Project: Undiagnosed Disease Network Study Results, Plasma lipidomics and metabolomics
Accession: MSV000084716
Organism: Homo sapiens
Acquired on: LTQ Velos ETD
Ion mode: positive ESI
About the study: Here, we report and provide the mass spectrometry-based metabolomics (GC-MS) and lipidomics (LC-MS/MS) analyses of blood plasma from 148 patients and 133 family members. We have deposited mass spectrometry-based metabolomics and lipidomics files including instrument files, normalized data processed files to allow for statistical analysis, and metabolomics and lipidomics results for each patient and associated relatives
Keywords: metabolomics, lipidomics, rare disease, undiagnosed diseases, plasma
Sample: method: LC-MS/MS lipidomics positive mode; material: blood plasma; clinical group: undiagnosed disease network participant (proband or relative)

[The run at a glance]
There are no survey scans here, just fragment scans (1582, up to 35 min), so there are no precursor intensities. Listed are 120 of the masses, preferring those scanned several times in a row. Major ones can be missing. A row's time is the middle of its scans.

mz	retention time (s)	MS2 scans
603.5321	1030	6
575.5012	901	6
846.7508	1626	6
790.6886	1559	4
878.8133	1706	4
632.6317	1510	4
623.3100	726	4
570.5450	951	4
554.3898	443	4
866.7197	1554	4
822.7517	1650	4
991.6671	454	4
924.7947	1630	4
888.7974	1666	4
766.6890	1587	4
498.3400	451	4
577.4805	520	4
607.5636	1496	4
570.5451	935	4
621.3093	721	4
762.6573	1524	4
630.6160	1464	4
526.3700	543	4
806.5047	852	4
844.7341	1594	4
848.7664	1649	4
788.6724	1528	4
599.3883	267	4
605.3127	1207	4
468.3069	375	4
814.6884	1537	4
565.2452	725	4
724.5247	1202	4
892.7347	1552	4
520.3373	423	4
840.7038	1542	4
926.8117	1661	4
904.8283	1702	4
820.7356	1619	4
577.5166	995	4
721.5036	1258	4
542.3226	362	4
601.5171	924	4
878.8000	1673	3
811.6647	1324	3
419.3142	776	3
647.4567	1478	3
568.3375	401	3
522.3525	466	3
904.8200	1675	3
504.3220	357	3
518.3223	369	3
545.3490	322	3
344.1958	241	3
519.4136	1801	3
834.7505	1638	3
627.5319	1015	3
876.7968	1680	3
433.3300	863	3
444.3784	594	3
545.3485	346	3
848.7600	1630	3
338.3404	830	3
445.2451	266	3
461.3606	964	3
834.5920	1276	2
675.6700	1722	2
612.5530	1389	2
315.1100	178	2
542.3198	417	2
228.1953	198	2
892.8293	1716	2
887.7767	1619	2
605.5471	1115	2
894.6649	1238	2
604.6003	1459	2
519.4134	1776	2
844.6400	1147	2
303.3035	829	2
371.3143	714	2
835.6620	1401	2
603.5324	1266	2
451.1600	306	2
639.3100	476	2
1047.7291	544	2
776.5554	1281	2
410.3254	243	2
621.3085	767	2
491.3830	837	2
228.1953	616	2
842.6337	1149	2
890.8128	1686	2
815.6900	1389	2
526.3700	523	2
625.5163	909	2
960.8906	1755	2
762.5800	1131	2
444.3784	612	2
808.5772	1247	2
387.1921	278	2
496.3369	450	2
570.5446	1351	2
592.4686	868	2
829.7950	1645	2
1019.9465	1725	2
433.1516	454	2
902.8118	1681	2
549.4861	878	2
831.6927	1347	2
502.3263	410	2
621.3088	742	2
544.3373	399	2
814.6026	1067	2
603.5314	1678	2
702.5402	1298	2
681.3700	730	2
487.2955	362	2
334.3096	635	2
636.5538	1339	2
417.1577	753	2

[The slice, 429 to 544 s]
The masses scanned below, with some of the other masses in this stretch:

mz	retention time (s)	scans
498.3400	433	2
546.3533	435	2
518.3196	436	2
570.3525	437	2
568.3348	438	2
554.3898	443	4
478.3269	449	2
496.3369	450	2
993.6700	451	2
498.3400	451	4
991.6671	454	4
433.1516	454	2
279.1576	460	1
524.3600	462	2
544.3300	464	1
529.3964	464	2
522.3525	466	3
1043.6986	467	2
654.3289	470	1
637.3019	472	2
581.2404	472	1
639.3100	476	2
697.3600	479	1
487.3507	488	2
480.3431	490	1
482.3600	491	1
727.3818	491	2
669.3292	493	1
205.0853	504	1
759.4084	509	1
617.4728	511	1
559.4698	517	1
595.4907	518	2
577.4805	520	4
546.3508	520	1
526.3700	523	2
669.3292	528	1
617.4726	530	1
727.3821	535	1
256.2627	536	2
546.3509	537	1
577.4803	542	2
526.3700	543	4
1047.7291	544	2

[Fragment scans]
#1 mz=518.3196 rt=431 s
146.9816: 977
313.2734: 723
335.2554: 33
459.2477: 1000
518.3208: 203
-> Tentatively the lipid LPC 16:0 (C24H50NO7P, [M+Na]+). Estimated probability 0.64.
Annotated peaks:
  518.3208 C24H50NNaO7P+ (precursor)
  459.2477 C21H41NaO7P+ (C3H9N lost)
  313.2734 C19H37O3+
  146.9816 C2H5NaO4P+

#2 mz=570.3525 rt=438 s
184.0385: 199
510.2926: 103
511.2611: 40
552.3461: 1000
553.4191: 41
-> Likely the lipid LPC 22:5 (C30H52NO7P, [M+H]+). A better scan would help confirm this. Estimated probability 0.85.
Annotated peaks:
  552.3461 C30H51NO6P+ (H2O lost)
  184.0385 C11H6NO2+

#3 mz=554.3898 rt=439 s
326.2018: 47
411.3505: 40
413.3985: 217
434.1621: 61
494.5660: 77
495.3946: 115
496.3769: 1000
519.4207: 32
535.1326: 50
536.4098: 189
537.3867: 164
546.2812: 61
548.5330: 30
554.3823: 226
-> Ion formula probably C26H57N3O7P+. A better scan would help confirm this. Estimated probability 0.71.
Annotated peaks:
  496.3769 C25H55NO6P+ (CH2N2O lost)

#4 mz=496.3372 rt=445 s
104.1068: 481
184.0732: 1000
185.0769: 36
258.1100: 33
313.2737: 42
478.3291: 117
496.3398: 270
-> Level 3: LPC 16:0 | C24H50NO7P | [M+H]+.
Annotated peaks:
  496.3398 C24H51NO7P+ (precursor)
  478.3291 C24H49NO6P+ (H2O lost)
  313.2737 C19H37O3+ (C5H14NO4P lost)
  184.0732 C5H15NO4P+
  104.1068 C5H14NO+

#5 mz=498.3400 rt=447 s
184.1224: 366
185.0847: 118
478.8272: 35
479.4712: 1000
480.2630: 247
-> Ion formula probably C27H48NO7+. Much of the strong signal is not assigned to this ion.

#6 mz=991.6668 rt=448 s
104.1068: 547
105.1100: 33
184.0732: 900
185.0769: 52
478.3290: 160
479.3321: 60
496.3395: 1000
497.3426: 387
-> Elutes with scan 4, and together they fit one molecule, C24H50NO7P, as [M+H]+ there and [2M+H]+ here. So this ion is probably C48H101N2O14P2+.
Annotated peaks:
  184.0732 C5H15NO4P+
  104.1068 C5H14NO+

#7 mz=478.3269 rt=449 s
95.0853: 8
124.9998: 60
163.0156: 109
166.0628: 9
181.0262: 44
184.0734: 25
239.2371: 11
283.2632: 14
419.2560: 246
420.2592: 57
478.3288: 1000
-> Likely the lipid LPC O-16:2 (C24H48NO6P, [M+H]+). Estimated probability 0.74.
Annotated peaks:
  478.3288 C24H49NO6P+ (precursor)
  419.2560 C21H40O6P+ (C3H9N lost)
  283.2632 C18H35O2+ (C6H14NO4P lost)
  239.2371 C16H31O+
  184.0734 C5H15NO4P+
  181.0262 C5H10O5P+
  163.0156 C5H8O4P+
  124.9998 C2H6O4P+

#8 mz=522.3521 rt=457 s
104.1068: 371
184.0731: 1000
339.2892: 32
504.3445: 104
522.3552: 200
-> LPC 18:1, C26H52NO7P, [M+H]+; lysophosphatidylcholine by its class-specific fragments.
Annotated peaks:
  522.3552 C26H53NO7P+ (precursor)
  504.3445 C26H51NO6P+ (H2O lost)
  184.0731 C5H15NO4P+
  104.1068 C5H14NO+

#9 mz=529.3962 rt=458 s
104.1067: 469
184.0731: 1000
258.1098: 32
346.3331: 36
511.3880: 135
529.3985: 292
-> Tentative formulas, best first: C25H58N2O7P+ 0.51. Under C25H58N2O7P+: assigned ions: 511.3880 C25H56N2O6P+, 184.0731 C5H15NO4P+, 104.1067 C5H14NO+. Losses from the precursor: H2O to 511.3880.

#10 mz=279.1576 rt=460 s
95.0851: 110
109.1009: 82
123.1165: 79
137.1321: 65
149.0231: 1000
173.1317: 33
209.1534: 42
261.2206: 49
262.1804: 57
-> Ion C16H23O4+, likely [M+H]+ of C16H22O4; structure open. Estimated probability 0.96. Likely class: Benzene and substituted derivatives.
Annotated peaks:
  209.1534 C13H21O2+ (C3H2O2 lost)
  149.0231 C8H5O3+ (C8H18O lost)
  137.1321 C10H17+ (C6H6O4 lost)
  123.1165 C9H15+ (C7H8O4 lost)
  109.1009 C8H13+ (C8H10O4 lost)
  95.0851 C7H11+ (C9H12O4 lost)

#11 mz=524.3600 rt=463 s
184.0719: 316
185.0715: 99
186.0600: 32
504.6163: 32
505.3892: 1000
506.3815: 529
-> Composition C26H53NO7P+; not identified further. What was isolated is the M+2 isotope of that ion.

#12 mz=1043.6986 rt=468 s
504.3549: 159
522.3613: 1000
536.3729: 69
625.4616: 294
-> Comes out with scan 8, and together they fit one molecule, C26H52NO7P, as [M+H]+ there and [2M+H]+ here. That would make the ion C52H105N2O14P2+.

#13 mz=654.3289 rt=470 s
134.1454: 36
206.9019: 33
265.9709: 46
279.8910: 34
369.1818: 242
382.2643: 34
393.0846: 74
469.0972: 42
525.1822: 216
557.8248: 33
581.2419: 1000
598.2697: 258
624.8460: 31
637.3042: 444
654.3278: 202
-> Ion formula probably C33H54NO8P2+. Estimated probability 0.58.
Annotated peaks:
  654.3278 C33H54NO8P2+ (precursor)
  637.3042 C33H51O8P2+ (NH3 lost)
  598.2697 C29H46NO8P2+ (C4H8 lost)
  581.2419 C29H43O8P2+ (C4H11N lost)
  393.0846 C15H23O8P2+
  369.1818 C19H30O5P+

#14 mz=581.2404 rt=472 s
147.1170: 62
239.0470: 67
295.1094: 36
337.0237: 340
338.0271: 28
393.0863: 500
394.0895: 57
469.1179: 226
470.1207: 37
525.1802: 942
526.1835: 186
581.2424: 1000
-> Losses from the precursor: C4H8 to 525.1802. Fragments with one fitting formula: 147.1170 C11H15+.

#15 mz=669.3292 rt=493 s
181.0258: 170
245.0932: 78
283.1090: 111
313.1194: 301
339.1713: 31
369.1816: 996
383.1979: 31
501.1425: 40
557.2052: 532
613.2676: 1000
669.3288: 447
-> Tentative formulas, best first: C41H46N2NaO5+ 0.10. Losses from the precursor: C4H8 to 613.2676.

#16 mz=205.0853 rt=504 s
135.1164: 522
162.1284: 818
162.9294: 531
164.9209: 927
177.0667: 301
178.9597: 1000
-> Reads as inorganic or metal-containing ion. Estimated probability 0.80.

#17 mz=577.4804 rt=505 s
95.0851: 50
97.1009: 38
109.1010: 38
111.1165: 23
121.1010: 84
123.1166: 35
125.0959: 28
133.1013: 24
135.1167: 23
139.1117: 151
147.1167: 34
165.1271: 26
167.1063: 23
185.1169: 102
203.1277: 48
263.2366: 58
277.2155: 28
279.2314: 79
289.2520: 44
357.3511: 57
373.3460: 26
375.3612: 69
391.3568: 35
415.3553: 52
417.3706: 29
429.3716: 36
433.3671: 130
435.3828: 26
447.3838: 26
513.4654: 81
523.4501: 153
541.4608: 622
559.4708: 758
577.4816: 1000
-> Composition C36H65O5+; not identified further. Estimated probability 0.99.
Annotated peaks:
  577.4816 C36H65O5+ (precursor)
  559.4708 C36H63O4+ (H2O lost)
  541.4608 C36H61O3+ (2 H2O lost)
  523.4501 C36H59O2+ (3 H2O lost)
  513.4654 C35H61O2+ (CH2O2 + H2O lost)
  433.3671 C28H49O3+ (C8H16O2 lost)
  429.3716 C29H49O2+ (C7H16O3 lost)
  415.3553 C28H47O2+ (C8H18O3 lost)
  391.3568 C26H47O2+ (C10H18O3 lost)
  375.3612 C26H47O+
  357.3511 C26H45+
  289.2520 C20H33O+
  279.2314 C18H31O2+
  263.2366 C18H31O+
  203.1277 C10H19O4+
  185.1169 C10H17O3+
  147.1167 C11H15+
  139.1117 C9H15O+
  123.1166 C9H15+
  121.1010 C9H13+
  109.1010 C8H13+
  97.1009 C7H13+
  95.0851 C7H11+

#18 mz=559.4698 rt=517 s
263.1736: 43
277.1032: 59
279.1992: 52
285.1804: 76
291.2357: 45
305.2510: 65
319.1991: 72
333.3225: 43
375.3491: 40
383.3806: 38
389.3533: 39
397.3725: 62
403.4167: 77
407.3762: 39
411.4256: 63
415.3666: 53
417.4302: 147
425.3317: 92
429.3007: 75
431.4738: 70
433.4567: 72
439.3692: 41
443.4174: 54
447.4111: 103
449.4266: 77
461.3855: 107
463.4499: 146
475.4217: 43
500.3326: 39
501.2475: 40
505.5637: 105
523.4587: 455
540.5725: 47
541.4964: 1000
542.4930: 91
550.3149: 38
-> Ion formula probably C36H63O4+. A better scan would help confirm this. Much of the strong signal is not assigned to this ion.

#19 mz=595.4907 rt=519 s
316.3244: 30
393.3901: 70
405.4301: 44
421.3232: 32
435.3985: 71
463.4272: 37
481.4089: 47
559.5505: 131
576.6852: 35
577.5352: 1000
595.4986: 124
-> Ion formula probably C36H67O6+. A better scan would help confirm this. Much of the strong signal is not assigned to this ion.

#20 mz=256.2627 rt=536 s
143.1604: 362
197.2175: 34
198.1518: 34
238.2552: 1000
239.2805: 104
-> Ion formula probably C16H34NO+.

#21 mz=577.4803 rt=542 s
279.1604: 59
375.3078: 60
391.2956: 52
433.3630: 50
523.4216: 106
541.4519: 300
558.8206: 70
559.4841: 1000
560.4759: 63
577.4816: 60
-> Composition C36H65O5+; not identified further. A better scan would help confirm this. Much of the strong signal is not assigned to this ion.

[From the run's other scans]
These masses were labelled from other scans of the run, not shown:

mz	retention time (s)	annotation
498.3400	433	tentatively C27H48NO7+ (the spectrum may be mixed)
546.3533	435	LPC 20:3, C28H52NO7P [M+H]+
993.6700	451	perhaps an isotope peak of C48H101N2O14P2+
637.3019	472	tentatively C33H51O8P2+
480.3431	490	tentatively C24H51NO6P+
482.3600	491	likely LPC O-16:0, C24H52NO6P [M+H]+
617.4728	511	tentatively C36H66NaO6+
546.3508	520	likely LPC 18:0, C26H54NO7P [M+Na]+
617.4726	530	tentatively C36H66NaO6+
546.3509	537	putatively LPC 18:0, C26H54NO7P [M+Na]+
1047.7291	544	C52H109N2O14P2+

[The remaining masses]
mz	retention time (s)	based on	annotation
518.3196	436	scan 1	tentatively LPC 16:0, C24H50NO7P [M+Na]+
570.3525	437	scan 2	likely LPC 22:5, C30H52NO7P [M+H]+
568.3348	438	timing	probably [M+Na]+ of the molecule that gives 546.3533 (LPC 20:3)
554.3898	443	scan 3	tentatively C26H57N3O7P+
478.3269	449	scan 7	likely LPC O-16:2, C24H48NO6P [M+H]+
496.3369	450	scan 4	LPC 16:0, C24H50NO7P [M+H]+
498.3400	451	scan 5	tentatively C27H48NO7+ (the spectrum may be mixed)
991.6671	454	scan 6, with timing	probably [2M+H]+ of the molecule that gives 496.3369 (LPC 16:0)
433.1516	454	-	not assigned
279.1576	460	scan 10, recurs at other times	probably C16H22O4 [M+H]+ (perhaps background, or a peak's tail)
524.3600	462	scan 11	perhaps an isotope peak of C26H53NO7P+
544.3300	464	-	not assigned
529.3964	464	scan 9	not assigned
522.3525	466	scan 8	LPC 18:1, C26H52NO7P [M+H]+
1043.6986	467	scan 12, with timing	probably [2M+H]+ of the molecule that gives 522.3525 (LPC 18:1)
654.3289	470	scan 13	tentatively C33H54NO8P2+
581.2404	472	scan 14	not assigned
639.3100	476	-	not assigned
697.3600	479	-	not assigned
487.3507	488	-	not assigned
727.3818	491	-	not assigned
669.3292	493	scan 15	not assigned
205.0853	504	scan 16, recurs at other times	probably an inorganic or metal-containing ion (perhaps background, or a peak's tail)
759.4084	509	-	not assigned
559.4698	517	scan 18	tentatively C36H63O4+ (the spectrum may be mixed)
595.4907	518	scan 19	tentatively C36H67O6+ (the spectrum may be mixed)
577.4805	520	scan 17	C36H65O5+
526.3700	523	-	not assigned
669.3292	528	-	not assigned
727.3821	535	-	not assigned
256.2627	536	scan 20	tentatively C16H34NO+
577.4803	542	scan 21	probably C36H65O5+ (the spectrum may be mixed)
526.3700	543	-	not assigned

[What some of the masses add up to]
- At 435 s, 2 masses probably come from one molecule, LPC 20:3 (C28H52NO7P): 546.3533 [M+H]+ and 568.3348 [M+Na]+.
- At 450 s, 2 masses probably come from one molecule, LPC 16:0 (C24H50NO7P): 496.3369 [M+H]+ and 991.6671 [2M+H]+.
- At 466 s, 2 masses probably come from one molecule, LPC 18:1 (C26H52NO7P): 522.3525 [M+H]+ and 1043.6986 [2M+H]+.